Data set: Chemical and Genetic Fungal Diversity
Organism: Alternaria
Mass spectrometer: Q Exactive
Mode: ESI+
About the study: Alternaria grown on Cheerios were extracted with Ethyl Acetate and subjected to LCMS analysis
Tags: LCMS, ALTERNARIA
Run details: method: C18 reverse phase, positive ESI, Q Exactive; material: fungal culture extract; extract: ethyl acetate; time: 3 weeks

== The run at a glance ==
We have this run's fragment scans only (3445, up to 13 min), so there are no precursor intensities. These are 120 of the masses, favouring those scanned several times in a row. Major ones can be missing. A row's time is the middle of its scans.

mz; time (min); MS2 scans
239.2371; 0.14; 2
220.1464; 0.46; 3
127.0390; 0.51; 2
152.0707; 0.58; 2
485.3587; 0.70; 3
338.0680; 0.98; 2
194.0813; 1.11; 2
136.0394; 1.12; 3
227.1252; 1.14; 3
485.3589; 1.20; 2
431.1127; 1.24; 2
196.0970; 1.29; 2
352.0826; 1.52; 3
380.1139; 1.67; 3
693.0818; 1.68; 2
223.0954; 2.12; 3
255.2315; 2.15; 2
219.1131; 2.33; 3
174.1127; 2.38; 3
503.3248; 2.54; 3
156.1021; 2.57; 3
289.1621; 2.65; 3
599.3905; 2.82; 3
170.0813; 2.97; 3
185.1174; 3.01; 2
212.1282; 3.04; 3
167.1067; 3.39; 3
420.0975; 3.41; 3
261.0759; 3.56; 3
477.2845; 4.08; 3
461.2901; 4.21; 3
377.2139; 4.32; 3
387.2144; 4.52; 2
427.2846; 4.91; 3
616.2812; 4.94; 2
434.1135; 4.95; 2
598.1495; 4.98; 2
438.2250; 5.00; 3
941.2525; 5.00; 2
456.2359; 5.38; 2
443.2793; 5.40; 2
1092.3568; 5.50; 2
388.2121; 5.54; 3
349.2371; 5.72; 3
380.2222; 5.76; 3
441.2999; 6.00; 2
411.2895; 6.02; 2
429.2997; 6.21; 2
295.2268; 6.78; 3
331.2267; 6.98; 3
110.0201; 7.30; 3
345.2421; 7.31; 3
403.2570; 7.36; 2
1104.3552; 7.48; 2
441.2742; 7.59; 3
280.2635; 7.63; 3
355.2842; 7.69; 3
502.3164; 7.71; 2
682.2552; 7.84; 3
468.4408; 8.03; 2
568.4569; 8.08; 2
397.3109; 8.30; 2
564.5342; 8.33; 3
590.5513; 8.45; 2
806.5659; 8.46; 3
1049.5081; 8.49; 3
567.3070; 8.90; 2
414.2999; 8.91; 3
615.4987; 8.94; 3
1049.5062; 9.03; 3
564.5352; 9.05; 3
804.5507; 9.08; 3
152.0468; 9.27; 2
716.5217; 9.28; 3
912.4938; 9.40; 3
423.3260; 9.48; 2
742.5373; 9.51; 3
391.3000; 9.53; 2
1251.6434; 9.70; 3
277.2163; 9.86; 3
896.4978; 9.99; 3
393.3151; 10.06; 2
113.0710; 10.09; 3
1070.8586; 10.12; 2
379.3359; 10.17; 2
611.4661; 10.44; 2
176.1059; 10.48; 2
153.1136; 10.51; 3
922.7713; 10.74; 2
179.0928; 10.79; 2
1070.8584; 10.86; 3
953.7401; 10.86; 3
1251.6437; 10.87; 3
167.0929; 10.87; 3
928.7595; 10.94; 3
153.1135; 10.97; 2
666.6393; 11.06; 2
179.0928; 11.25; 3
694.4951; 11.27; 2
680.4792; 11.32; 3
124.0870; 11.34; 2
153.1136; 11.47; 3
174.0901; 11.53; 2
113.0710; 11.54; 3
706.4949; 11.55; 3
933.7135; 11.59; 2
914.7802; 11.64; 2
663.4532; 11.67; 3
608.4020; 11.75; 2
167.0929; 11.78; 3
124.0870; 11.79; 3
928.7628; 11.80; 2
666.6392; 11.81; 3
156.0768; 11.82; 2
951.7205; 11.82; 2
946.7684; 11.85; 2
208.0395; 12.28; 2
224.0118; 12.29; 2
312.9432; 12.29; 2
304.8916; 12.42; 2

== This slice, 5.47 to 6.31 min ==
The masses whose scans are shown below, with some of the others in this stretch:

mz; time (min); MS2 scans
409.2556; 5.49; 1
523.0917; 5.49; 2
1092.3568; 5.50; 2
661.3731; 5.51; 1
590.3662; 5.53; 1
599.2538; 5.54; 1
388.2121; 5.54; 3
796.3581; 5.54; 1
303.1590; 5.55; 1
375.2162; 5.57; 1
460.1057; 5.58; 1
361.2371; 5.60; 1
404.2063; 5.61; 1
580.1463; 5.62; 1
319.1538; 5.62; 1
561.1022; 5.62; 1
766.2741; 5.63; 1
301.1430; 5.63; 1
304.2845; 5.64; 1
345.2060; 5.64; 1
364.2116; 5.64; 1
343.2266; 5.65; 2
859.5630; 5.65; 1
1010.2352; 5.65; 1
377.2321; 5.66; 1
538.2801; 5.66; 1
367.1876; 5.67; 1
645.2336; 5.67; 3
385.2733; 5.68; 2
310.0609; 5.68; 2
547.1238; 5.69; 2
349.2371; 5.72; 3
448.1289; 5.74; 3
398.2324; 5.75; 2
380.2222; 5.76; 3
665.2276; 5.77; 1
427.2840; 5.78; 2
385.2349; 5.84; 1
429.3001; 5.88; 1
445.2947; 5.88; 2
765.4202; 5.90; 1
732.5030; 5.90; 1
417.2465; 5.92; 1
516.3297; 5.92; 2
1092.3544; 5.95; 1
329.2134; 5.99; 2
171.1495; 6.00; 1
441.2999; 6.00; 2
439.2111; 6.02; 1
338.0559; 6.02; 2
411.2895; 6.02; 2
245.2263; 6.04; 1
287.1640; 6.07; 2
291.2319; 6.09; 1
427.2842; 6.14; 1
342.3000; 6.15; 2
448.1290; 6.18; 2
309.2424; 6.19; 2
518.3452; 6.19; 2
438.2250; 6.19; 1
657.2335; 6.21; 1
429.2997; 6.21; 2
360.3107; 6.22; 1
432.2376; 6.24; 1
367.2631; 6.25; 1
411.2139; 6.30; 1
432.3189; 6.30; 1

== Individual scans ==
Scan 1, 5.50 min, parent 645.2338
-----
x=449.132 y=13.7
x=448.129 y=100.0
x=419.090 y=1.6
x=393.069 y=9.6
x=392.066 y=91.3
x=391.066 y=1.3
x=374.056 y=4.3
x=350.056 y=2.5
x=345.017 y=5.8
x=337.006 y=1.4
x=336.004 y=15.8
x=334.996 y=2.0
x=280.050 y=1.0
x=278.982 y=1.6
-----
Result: Best ion formula, uncertain: C33H39O13+. What was isolated is the M+2 isotope of that ion.

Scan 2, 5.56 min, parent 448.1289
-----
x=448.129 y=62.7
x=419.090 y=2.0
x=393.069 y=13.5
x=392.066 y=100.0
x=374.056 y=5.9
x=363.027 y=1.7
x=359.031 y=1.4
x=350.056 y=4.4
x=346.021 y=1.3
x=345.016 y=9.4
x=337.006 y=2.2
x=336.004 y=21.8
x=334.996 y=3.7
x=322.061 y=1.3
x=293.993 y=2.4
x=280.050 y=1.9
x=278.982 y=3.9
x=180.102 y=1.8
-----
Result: Likely metal adduct ion. (p = 0.50)

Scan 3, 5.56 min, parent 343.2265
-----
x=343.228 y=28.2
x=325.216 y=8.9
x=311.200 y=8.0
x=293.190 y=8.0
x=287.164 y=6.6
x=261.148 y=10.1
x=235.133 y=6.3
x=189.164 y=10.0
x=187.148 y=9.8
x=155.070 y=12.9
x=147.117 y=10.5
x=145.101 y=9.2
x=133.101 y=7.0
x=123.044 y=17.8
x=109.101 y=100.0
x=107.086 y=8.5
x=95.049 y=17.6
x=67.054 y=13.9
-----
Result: The ion is C22H31O3+. (p = 1.00). Class: Prenol lipids.
Assigned peaks: 343.228 = C22H31O3+ (precursor) | 325.216 = C22H29O2+ (H2O lost) | 311.200 = C21H27O2+ (CH4O lost) | 293.190 = C21H25O+ | 287.164 = C18H23O3+ (C4H8 lost) | 261.148 = C16H21O3+ (C6H10 lost) | 235.133 = C14H19O3+ | 189.164 = C14H21+ | 187.148 = C14H19+ | 155.070 = C8H11O3+ | 147.117 = C11H15+ | 145.101 = C11H13+ | 133.101 = C10H13+ | 123.044 = C7H7O2+ | 109.101 = C8H13+ | 107.086 = C8H11+ | 95.049 = C6H7O+ | 67.054 = C5H7+

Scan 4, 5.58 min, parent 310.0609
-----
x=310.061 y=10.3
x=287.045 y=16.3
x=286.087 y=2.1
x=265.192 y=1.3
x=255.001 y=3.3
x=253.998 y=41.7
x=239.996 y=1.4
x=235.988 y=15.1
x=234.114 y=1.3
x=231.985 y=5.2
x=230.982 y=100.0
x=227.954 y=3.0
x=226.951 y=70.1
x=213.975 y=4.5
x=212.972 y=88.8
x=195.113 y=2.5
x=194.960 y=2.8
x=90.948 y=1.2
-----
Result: Likely inorganic or metal-containing ion. (p = 0.80)

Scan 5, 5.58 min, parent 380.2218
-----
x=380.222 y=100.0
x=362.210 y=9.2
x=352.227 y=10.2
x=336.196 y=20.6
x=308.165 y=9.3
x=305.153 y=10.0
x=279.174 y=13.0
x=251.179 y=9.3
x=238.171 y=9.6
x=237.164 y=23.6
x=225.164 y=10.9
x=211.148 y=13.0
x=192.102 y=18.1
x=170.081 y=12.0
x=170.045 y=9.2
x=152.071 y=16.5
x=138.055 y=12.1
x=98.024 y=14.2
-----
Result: The ion is C24H30NO3+. (p = 0.97).
Assigned peaks: 380.222 = C24H30NO3+ (precursor) | 352.227 = C23H30NO2+ (CO lost) | 336.196 = C22H26NO2+ (C2H4O lost) | 308.165 = C20H22NO2+ (C4H8O lost) | 305.153 = C21H21O2+ (C3H9NO lost) | 279.174 = C20H23O+ | 251.179 = C19H23+ | 238.171 = C18H22+• | 237.164 = C18H21+ | 225.164 = C17H21+ | 211.148 = C16H19+ | 192.102 = C11H14NO2+ | 170.081 = C8H12NO3+ | 152.071 = C8H10NO2+ | 138.055 = C7H8NO2+ | 98.024 = C4H4NO2+

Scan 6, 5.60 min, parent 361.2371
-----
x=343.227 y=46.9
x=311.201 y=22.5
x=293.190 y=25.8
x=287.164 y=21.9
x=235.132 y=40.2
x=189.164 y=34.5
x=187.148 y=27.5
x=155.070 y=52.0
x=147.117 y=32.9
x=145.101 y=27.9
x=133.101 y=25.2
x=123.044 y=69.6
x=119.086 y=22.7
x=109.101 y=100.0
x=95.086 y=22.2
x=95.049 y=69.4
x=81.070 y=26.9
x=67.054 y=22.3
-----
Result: The ion is C22H33O4+. (p = 1.00). Class: Prenol lipids.
Assigned peaks: 343.227 = C22H31O3+ (H2O lost) | 311.201 = C21H27O2+ | 293.190 = C21H25O+ | 287.164 = C18H23O3+ (C4H10O lost) | 235.132 = C14H19O3+ | 189.164 = C14H21+ | 187.148 = C14H19+ | 155.070 = C8H11O3+ | 147.117 = C11H15+ | 145.101 = C11H13+ | 133.101 = C10H13+ | 123.044 = C7H7O2+ | 119.086 = C9H11+ | 109.101 = C8H13+ | 95.086 = C7H11+ | 95.049 = C6H7O+ | 81.070 = C6H9+ | 67.054 = C5H7+

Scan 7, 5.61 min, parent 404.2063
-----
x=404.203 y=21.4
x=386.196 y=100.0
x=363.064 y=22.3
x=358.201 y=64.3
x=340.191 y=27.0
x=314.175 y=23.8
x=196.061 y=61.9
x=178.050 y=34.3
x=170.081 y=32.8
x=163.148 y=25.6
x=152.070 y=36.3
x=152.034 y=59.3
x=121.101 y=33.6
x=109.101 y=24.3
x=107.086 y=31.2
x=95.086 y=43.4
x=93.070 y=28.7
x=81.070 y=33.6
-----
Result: C22H30NO6+; most likely C22H29NO6 as [M+H]+. No structure assigned. (p = 0.98).
Assigned peaks: 404.203 = C22H30NO6+ (precursor) | 386.196 = C22H28NO5+ (H2O lost) | 358.201 = C21H28NO4+ (CH2O2 lost) | 340.191 = C21H26NO3+ (CH2O2 + H2O lost) | 314.175 = C19H24NO3+ (C3H6O3 lost) | 196.061 = C9H10NO4+ | 178.050 = C9H8NO3+ | 170.081 = C8H12NO3+ | 163.148 = C12H19+ | 152.070 = C8H10NO2+ | 152.034 = C7H6NO3+ | 121.101 = C9H13+ | 109.101 = C8H13+ | 107.086 = C8H11+ | 95.086 = C7H11+ | 93.070 = C7H9+ | 81.070 = C6H9+

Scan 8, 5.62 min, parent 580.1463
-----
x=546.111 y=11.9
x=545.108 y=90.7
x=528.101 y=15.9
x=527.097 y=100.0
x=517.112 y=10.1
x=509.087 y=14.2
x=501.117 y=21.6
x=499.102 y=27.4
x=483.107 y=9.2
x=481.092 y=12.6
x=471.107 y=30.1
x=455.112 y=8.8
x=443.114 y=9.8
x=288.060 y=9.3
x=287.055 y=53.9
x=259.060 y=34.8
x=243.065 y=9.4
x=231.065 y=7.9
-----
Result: C29H26NO12+; most likely C29H22O12 as [M+NH4]+. No structure assigned. (p = 0.99).
Assigned peaks: 545.108 = C29H21O11+ (H2O + NH3 lost) | 527.097 = C29H19O10+ (2 H2O + NH3 lost) | 517.112 = C28H21O10+ (CH5NO2 lost) | 509.087 = C29H17O9+ | 501.117 = C28H21O9+ (CH5NO3 lost) | 499.102 = C28H19O9+ | 483.107 = C28H19O8+ | 481.092 = C28H17O8+ | 471.107 = C27H19O8+ | 455.112 = C27H19O7+ | 443.114 = C26H19O7+ | 287.055 = C15H11O6+ | 259.060 = C14H11O5+ | 243.065 = C14H11O4+ | 231.065 = C13H11O4+

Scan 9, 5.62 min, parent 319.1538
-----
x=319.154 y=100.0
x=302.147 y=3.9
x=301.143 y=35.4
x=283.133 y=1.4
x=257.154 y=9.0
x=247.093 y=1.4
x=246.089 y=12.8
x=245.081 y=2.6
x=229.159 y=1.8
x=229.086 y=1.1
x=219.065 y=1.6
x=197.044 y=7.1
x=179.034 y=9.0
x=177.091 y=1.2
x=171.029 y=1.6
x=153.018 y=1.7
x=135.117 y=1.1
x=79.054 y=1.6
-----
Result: The ion is C18H23O5+. (p = 0.99).
Assigned peaks: 319.154 = C18H23O5+ (precursor) | 301.143 = C18H21O4+ (H2O lost) | 257.154 = C17H21O2+ (CH2O3 lost) | 246.089 = C14H14O4+• | 245.081 = C14H13O4+ (C4H10O lost) | 229.159 = C16H21O+ (C2H2O4 lost) | 219.065 = C12H11O4+ | 197.044 = C9H9O5+ | 179.034 = C9H7O4+ | 171.029 = C7H7O5+ | 153.018 = C7H5O4+ | 79.054 = C6H7+

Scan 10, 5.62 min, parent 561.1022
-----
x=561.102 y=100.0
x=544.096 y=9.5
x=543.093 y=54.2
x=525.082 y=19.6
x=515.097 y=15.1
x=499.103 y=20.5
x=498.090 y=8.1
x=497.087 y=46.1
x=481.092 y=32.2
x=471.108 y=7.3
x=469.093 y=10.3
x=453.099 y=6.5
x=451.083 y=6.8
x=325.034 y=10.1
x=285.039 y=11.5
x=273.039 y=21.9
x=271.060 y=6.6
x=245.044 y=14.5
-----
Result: The ion is C29H21O12+. (p = 0.99).
Assigned peaks: 561.102 = C29H21O12+ (precursor) | 543.093 = C29H19O11+ (H2O lost) | 525.082 = C29H17O10+ (2 H2O lost) | 515.097 = C28H19O10+ (CH2O2 lost) | 499.103 = C28H19O9+ (CH2O3 lost) | 497.087 = C28H17O9+ (CH2O2 + H2O lost) | 481.092 = C28H17O8+ (CH4O4 lost) | 471.108 = C27H19O8+ (C2H2O4 lost) | 469.093 = C27H17O8+ (C2H4O4 lost) | 451.083 = C27H15O7+ | 325.034 = C17H9O7+ | 285.039 = C15H9O6+ | 273.039 = C14H9O6+ | 271.060 = C15H11O5+ | 245.044 = C13H9O5+

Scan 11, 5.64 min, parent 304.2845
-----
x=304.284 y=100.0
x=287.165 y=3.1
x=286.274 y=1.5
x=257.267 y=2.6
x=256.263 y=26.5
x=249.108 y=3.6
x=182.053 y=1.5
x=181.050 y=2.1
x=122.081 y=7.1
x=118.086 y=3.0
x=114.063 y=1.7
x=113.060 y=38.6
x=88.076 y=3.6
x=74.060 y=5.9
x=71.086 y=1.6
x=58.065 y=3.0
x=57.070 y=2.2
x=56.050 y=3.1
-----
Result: The ion is C17H38NO3+. (p = 0.99). Class: Organonitrogen compounds.
Assigned peaks: 304.284 = C17H38NO3+ (precursor) | 256.263 = C16H34NO+ (CH4O2 lost) | 122.081 = C4H12NO3+ | 118.086 = C5H12NO2+ | 113.060 = C6H9O2+ | 88.076 = C4H10NO+ | 74.060 = C3H8NO+ | 71.086 = C5H11+ | 58.065 = C3H8N+ | 57.070 = C4H9+ | 56.050 = C3H6N+

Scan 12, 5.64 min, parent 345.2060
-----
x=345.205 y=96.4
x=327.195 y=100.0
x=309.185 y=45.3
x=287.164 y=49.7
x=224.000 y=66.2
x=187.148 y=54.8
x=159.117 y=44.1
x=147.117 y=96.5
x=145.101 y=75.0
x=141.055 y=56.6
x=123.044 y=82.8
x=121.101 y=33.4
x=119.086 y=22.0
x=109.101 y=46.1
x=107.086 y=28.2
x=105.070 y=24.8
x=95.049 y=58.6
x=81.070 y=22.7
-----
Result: The ion is C21H29O4+. (p = 1.00).
Assigned peaks: 345.205 = C21H29O4+ (precursor) | 327.195 = C21H27O3+ (H2O lost) | 309.185 = C21H25O2+ (2 H2O lost) | 287.164 = C18H23O3+ (C3H6O lost) | 187.148 = C14H19+ | 159.117 = C12H15+ | 147.117 = C11H15+ | 145.101 = C11H13+ | 141.055 = C7H9O3+ | 123.044 = C7H7O2+ | 121.101 = C9H13+ | 119.086 = C9H11+ | 109.101 = C8H13+ | 107.086 = C8H11+ | 105.070 = C8H9+ | 95.049 = C6H7O+ | 81.070 = C6H9+

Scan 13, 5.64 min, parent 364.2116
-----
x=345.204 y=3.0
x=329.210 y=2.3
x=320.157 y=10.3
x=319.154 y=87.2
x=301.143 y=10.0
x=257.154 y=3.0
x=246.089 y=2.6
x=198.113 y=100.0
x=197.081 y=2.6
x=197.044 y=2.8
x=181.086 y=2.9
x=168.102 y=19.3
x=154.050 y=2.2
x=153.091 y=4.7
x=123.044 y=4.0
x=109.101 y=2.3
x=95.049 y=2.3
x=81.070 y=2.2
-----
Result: Best ion formula, uncertain: C20H30NO5+. (p = 0.63).
Assigned peaks: 319.154 = C18H23O5+ (C2H7N lost) | 301.143 = C18H21O4+ | 198.113 = C10H16NO3+ | 168.102 = C9H14NO2+ | 153.091 = C9H13O2+ | 123.044 = C7H7O2+

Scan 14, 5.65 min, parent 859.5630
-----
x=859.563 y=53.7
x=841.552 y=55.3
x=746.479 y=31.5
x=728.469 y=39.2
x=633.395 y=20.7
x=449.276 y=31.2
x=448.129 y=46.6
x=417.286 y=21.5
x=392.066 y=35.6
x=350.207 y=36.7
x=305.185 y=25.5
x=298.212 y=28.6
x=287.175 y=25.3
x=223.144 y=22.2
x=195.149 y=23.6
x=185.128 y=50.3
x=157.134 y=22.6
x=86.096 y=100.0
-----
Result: Mass differences fit H2O to 841.552. Small ions: 157.134 C8H17N2O+, 86.096 C5H12N+. Often a marker: 86.096 (leucine or isoleucine immonium); isomers are possible.

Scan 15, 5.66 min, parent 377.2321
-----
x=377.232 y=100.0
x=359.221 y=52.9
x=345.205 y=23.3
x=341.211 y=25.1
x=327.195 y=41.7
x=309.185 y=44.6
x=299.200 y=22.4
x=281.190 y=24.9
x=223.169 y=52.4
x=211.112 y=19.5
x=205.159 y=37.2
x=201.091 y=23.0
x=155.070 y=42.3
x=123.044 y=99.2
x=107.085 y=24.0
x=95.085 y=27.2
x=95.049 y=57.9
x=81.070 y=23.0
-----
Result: The ion is C22H33O5+. (p = 1.00). Class: Prenol lipids.
Assigned peaks: 377.232 = C22H33O5+ (precursor) | 359.221 = C22H31O4+ (H2O lost) | 345.205 = C21H29O4+ (CH4O lost) | 341.211 = C22H29O3+ (2 H2O lost) | 327.195 = C21H27O3+ | 309.185 = C21H25O2+ | 299.200 = C20H27O2+ (C2H6O3 lost) | 281.190 = C20H25O+ | 223.169 = C14H23O2+ | 205.159 = C14H21O+ | 201.091 = C13H13O2+ | 155.070 = C8H11O3+ | 123.044 = C7H7O2+ | 107.085 = C8H11+ | 95.085 = C7H11+ | 95.049 = C6H7O+ | 81.070 = C6H9+

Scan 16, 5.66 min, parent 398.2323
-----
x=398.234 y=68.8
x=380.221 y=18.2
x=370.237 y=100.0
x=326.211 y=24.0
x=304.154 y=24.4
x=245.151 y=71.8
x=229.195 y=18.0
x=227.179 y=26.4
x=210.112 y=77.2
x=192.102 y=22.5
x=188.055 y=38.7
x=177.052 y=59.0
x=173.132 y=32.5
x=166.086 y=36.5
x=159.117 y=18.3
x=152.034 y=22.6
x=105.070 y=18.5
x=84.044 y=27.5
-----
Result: C24H32NO4+; most likely C24H31NO4 as [M+H]+. No structure assigned. (p = 0.94).
Assigned peaks: 398.234 = C24H32NO4+ (precursor) | 380.221 = C24H30NO3+ (H2O lost) | 370.237 = C23H32NO3+ (CO lost) | 326.211 = C21H28NO2+ (C3H4O2 lost) | 304.154 = C17H22NO4+ (C7H10 lost) | 229.195 = C17H25+ | 227.179 = C17H23+ | 210.112 = C11H16NO3+ | 192.102 = C11H14NO2+ | 173.132 = C13H17+ | 166.086 = C9H12NO2+ | 159.117 = C12H15+ | 152.034 = C7H6NO3+ | 105.070 = C8H9+ | 84.044 = C4H6NO+
Chance of each structure for C24H31NO4 [M+H]+: Altercrasin E, CC=CC1C=C2C=CC3CC(C)CCC3C2(C)C(=O)C12C(=O)NC(C(C)O)C2=O (10%) | CC=CC=CC1C=CC2CC(C)C=CC2C1(C)C(O)=C1C(=O)NC(C(C)O)C1=O (in silico) (10%) | other (80%)

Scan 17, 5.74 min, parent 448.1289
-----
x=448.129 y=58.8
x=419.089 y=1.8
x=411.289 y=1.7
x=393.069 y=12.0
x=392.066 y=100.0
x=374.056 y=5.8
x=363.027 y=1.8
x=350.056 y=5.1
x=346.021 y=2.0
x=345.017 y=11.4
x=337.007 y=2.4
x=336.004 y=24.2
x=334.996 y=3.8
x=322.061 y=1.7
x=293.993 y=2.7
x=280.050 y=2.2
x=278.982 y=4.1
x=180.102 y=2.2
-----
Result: Likely metal adduct ion. (p = 0.50)

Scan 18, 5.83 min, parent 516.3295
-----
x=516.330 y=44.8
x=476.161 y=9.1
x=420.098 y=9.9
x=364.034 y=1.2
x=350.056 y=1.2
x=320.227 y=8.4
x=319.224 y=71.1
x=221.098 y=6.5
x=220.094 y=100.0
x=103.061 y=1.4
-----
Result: C28H47NNaO6+; most likely C28H47NO6 as [M+Na]+. No structure assigned. (p = 0.81).
Assigned peaks: 516.330 = C28H47NNaO6+ (precursor) | 319.224 = C18H32NaO3+ | 220.094 = C10H15NNaO3+

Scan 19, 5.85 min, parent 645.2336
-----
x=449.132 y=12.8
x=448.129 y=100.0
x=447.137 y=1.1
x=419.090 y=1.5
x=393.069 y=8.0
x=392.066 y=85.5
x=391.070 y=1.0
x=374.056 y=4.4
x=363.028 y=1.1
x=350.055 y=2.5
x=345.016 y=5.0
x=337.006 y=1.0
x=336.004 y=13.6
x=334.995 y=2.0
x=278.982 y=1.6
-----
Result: Best ion formula, uncertain: C33H39O13+. What was isolated is the M+2 isotope of that ion.

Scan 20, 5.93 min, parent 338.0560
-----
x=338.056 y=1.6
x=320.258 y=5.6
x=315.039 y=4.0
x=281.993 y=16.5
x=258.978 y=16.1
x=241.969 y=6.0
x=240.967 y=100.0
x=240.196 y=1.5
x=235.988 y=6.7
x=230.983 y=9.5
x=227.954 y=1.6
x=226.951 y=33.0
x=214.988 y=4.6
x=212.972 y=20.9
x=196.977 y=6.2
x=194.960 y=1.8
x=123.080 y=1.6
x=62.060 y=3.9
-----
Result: Likely inorganic or metal-containing ion. (p = 0.80)

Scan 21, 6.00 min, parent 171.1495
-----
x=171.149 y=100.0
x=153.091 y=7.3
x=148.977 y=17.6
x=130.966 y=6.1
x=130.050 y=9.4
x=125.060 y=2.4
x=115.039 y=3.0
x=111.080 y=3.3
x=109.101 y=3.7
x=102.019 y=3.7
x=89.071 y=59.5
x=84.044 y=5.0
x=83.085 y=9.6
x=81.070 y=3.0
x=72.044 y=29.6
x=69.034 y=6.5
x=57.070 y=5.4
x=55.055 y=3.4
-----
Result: Tentatively 3-Cyclohexyl-1,1-dimethylurea, CN(C)C(=O)NC1CCCCC1 (C9H18N2O, [M+H]+). (p = 0.52).
Assigned peaks: 171.149 = C9H19N2O+ (precursor) | 111.080 = C7H11O+ (C2H8N2 lost) | 109.101 = C8H13+ (CH6N2O lost) | 89.071 = C3H9N2O+ (C6H10 lost) | 84.044 = C4H6NO+ (C5H13N lost) | 83.085 = C6H11+ (C3H8N2O lost) | 81.070 = C6H9+ (C3H10N2O lost) | 72.044 = C3H6NO+ (C6H13N lost) | 69.034 = C4H5O+ | 57.070 = C4H9+ | 55.055 = C4H7+
Chance of each structure for C9H18N2O [M+H]+: 3-Cyclohexyl-1,1-dimethylurea, CN(C)C(=O)NC1CCCCC1 (52%) | other (48%)

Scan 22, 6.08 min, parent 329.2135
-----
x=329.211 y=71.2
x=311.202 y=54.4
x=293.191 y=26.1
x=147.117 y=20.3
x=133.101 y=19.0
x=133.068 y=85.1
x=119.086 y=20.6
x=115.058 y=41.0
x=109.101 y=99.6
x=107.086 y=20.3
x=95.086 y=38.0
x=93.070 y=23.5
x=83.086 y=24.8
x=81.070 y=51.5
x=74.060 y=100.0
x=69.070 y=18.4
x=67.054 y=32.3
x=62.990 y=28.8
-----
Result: Best ion formula, uncertain: C21H29O3+. (p = 0.74).
Assigned peaks: 329.211 = C21H29O3+ (precursor) | 147.117 = C11H15+ | 133.101 = C10H13+ | 119.086 = C9H11+ | 109.101 = C8H13+ | 107.086 = C8H11+ | 95.086 = C7H11+ | 93.070 = C7H9+ | 83.086 = C6H11+ | 81.070 = C6H9+ | 69.070 = C5H9+ | 67.054 = C5H7+

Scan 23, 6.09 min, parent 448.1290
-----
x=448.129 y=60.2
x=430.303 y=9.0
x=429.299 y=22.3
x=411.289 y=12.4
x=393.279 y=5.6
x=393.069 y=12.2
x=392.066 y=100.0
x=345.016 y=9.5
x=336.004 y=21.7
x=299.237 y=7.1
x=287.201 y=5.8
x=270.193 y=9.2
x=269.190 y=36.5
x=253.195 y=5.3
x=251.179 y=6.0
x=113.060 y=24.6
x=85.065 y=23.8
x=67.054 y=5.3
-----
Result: Formula candidates: C18H28NO8P2+ 0.26. Mass differences fit C4H8 to 392.066. Small ions: 113.060 C6H9O2+, 85.065 C5H9O+, 67.054 C5H7+.

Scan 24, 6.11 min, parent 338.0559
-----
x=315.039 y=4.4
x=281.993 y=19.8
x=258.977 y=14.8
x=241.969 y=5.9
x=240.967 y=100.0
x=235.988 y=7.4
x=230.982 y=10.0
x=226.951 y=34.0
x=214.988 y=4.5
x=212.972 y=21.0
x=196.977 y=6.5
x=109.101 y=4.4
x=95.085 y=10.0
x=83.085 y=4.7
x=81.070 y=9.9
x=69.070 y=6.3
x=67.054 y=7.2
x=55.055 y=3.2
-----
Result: Likely inorganic or metal-containing ion. (p = 0.80)

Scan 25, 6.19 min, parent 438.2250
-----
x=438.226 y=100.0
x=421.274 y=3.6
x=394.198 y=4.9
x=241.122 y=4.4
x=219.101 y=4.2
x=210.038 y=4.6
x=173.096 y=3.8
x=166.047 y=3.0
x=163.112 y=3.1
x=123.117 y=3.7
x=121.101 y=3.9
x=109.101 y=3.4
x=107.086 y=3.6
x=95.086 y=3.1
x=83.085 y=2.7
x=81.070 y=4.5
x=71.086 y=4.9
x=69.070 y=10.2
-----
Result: C24H33NNaO5+; most likely C24H33NO5 as [M+Na]+. No structure assigned. This scan alone may not settle the call. (p = 0.89).
Assigned peaks: 438.226 = C24H33NNaO5+ (precursor) | 394.198 = C22H29NNaO4+ (C2H4O lost) | 241.122 = C16H17O2+ | 219.101 = C13H15O3+ | 210.038 = C7H9NNaO5+ | 173.096 = C12H13O+ | 166.047 = C6H9NNaO3+ | 163.112 = C11H15O+ | 123.117 = C9H15+ | 121.101 = C9H13+ | 109.101 = C8H13+ | 107.086 = C8H11+ | 95.086 = C7H11+ | 83.085 = C6H11+ | 81.070 = C6H9+ | 71.086 = C5H11+ | 69.070 = C5H9+

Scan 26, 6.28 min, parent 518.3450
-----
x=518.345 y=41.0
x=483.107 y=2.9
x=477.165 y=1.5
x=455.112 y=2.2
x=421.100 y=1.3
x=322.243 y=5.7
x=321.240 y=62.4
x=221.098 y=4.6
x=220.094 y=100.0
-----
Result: Best ion formula, uncertain: C28H49NNaO6+. (p = 0.63).
Assigned peaks: 518.345 = C28H49NNaO6+ (precursor) | 321.240 = C18H34NaO3+ | 220.094 = C10H15NNaO3+

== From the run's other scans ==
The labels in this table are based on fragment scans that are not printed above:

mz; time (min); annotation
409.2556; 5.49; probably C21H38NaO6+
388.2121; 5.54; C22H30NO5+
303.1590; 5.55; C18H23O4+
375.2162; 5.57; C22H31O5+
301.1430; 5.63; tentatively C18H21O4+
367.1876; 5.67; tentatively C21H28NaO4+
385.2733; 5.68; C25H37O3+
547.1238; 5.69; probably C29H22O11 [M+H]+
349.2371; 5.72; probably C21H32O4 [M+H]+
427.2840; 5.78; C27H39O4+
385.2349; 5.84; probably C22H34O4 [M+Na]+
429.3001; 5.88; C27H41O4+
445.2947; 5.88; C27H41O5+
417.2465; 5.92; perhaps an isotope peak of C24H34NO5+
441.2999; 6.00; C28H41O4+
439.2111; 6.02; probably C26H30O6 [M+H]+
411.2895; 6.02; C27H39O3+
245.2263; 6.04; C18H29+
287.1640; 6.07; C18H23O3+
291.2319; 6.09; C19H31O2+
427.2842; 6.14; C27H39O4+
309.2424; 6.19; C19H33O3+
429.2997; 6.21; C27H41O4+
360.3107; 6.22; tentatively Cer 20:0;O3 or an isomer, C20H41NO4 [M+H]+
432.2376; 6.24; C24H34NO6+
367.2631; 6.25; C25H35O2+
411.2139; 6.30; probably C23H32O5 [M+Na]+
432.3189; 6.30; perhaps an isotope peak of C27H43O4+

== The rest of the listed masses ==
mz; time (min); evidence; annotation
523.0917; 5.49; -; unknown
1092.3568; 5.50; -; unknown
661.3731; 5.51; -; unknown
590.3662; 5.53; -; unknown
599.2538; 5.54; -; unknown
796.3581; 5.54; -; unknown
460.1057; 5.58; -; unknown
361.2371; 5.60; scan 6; C22H33O4+
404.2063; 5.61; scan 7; probably C22H29NO6 [M+H]+
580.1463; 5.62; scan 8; probably C29H22O12 [M+NH4]+
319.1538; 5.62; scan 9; C18H23O5+
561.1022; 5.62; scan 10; C29H21O12+
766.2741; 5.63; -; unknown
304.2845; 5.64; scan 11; C17H38NO3+
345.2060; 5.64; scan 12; C21H29O4+
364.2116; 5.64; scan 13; tentatively C20H30NO5+
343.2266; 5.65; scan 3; C22H31O3+
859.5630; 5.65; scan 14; unknown
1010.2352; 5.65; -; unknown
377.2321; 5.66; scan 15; C22H33O5+
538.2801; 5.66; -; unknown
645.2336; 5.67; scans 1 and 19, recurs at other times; perhaps an isotope peak of C33H39O13+ (perhaps background, or a peak's tail)
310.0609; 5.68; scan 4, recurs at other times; probably an inorganic or metal-containing ion (perhaps background, or a peak's tail)
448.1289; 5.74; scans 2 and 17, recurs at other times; probably a metal adduct ion (perhaps background, or a peak's tail)
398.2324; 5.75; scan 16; probably C24H31NO4 [M+H]+
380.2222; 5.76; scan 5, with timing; probably [M+H-H2O]+ of the molecule that gives 398.2324 (C24H31NO4)
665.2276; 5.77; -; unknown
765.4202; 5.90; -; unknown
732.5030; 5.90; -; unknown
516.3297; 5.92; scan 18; probably C28H47NO6 [M+Na]+
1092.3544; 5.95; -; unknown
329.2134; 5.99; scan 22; tentatively C21H29O3+
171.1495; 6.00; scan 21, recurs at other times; tentatively 3-Cyclohexyl-1,1-dimethylurea, C9H18N2O [M+H]+ (perhaps background, or a peak's tail)
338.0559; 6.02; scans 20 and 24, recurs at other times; probably an inorganic or metal-containing ion (perhaps background, or a peak's tail)
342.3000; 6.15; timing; probably [M+H-H2O]+ of the molecule that gives 360.3107 (tentatively Cer 20:0;O3 or an isomer)
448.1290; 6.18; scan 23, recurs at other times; unknown (perhaps background, or a peak's tail)
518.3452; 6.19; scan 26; tentatively C28H49NNaO6+
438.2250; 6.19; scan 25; probably C24H33NO5 [M+Na]+
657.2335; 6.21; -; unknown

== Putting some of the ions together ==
- At 5.75 min, 2 masses probably come from one molecule, C24H31NO4: 398.2324 [M+H]+ and 380.2222 [M+H-H2O]+.
- At 6.22 min, 2 masses probably come from one molecule, tentatively Cer 20:0;O3 or an isomer (C20H41NO4): 360.3107 [M+H]+ and 342.3000 [M+H-H2O]+.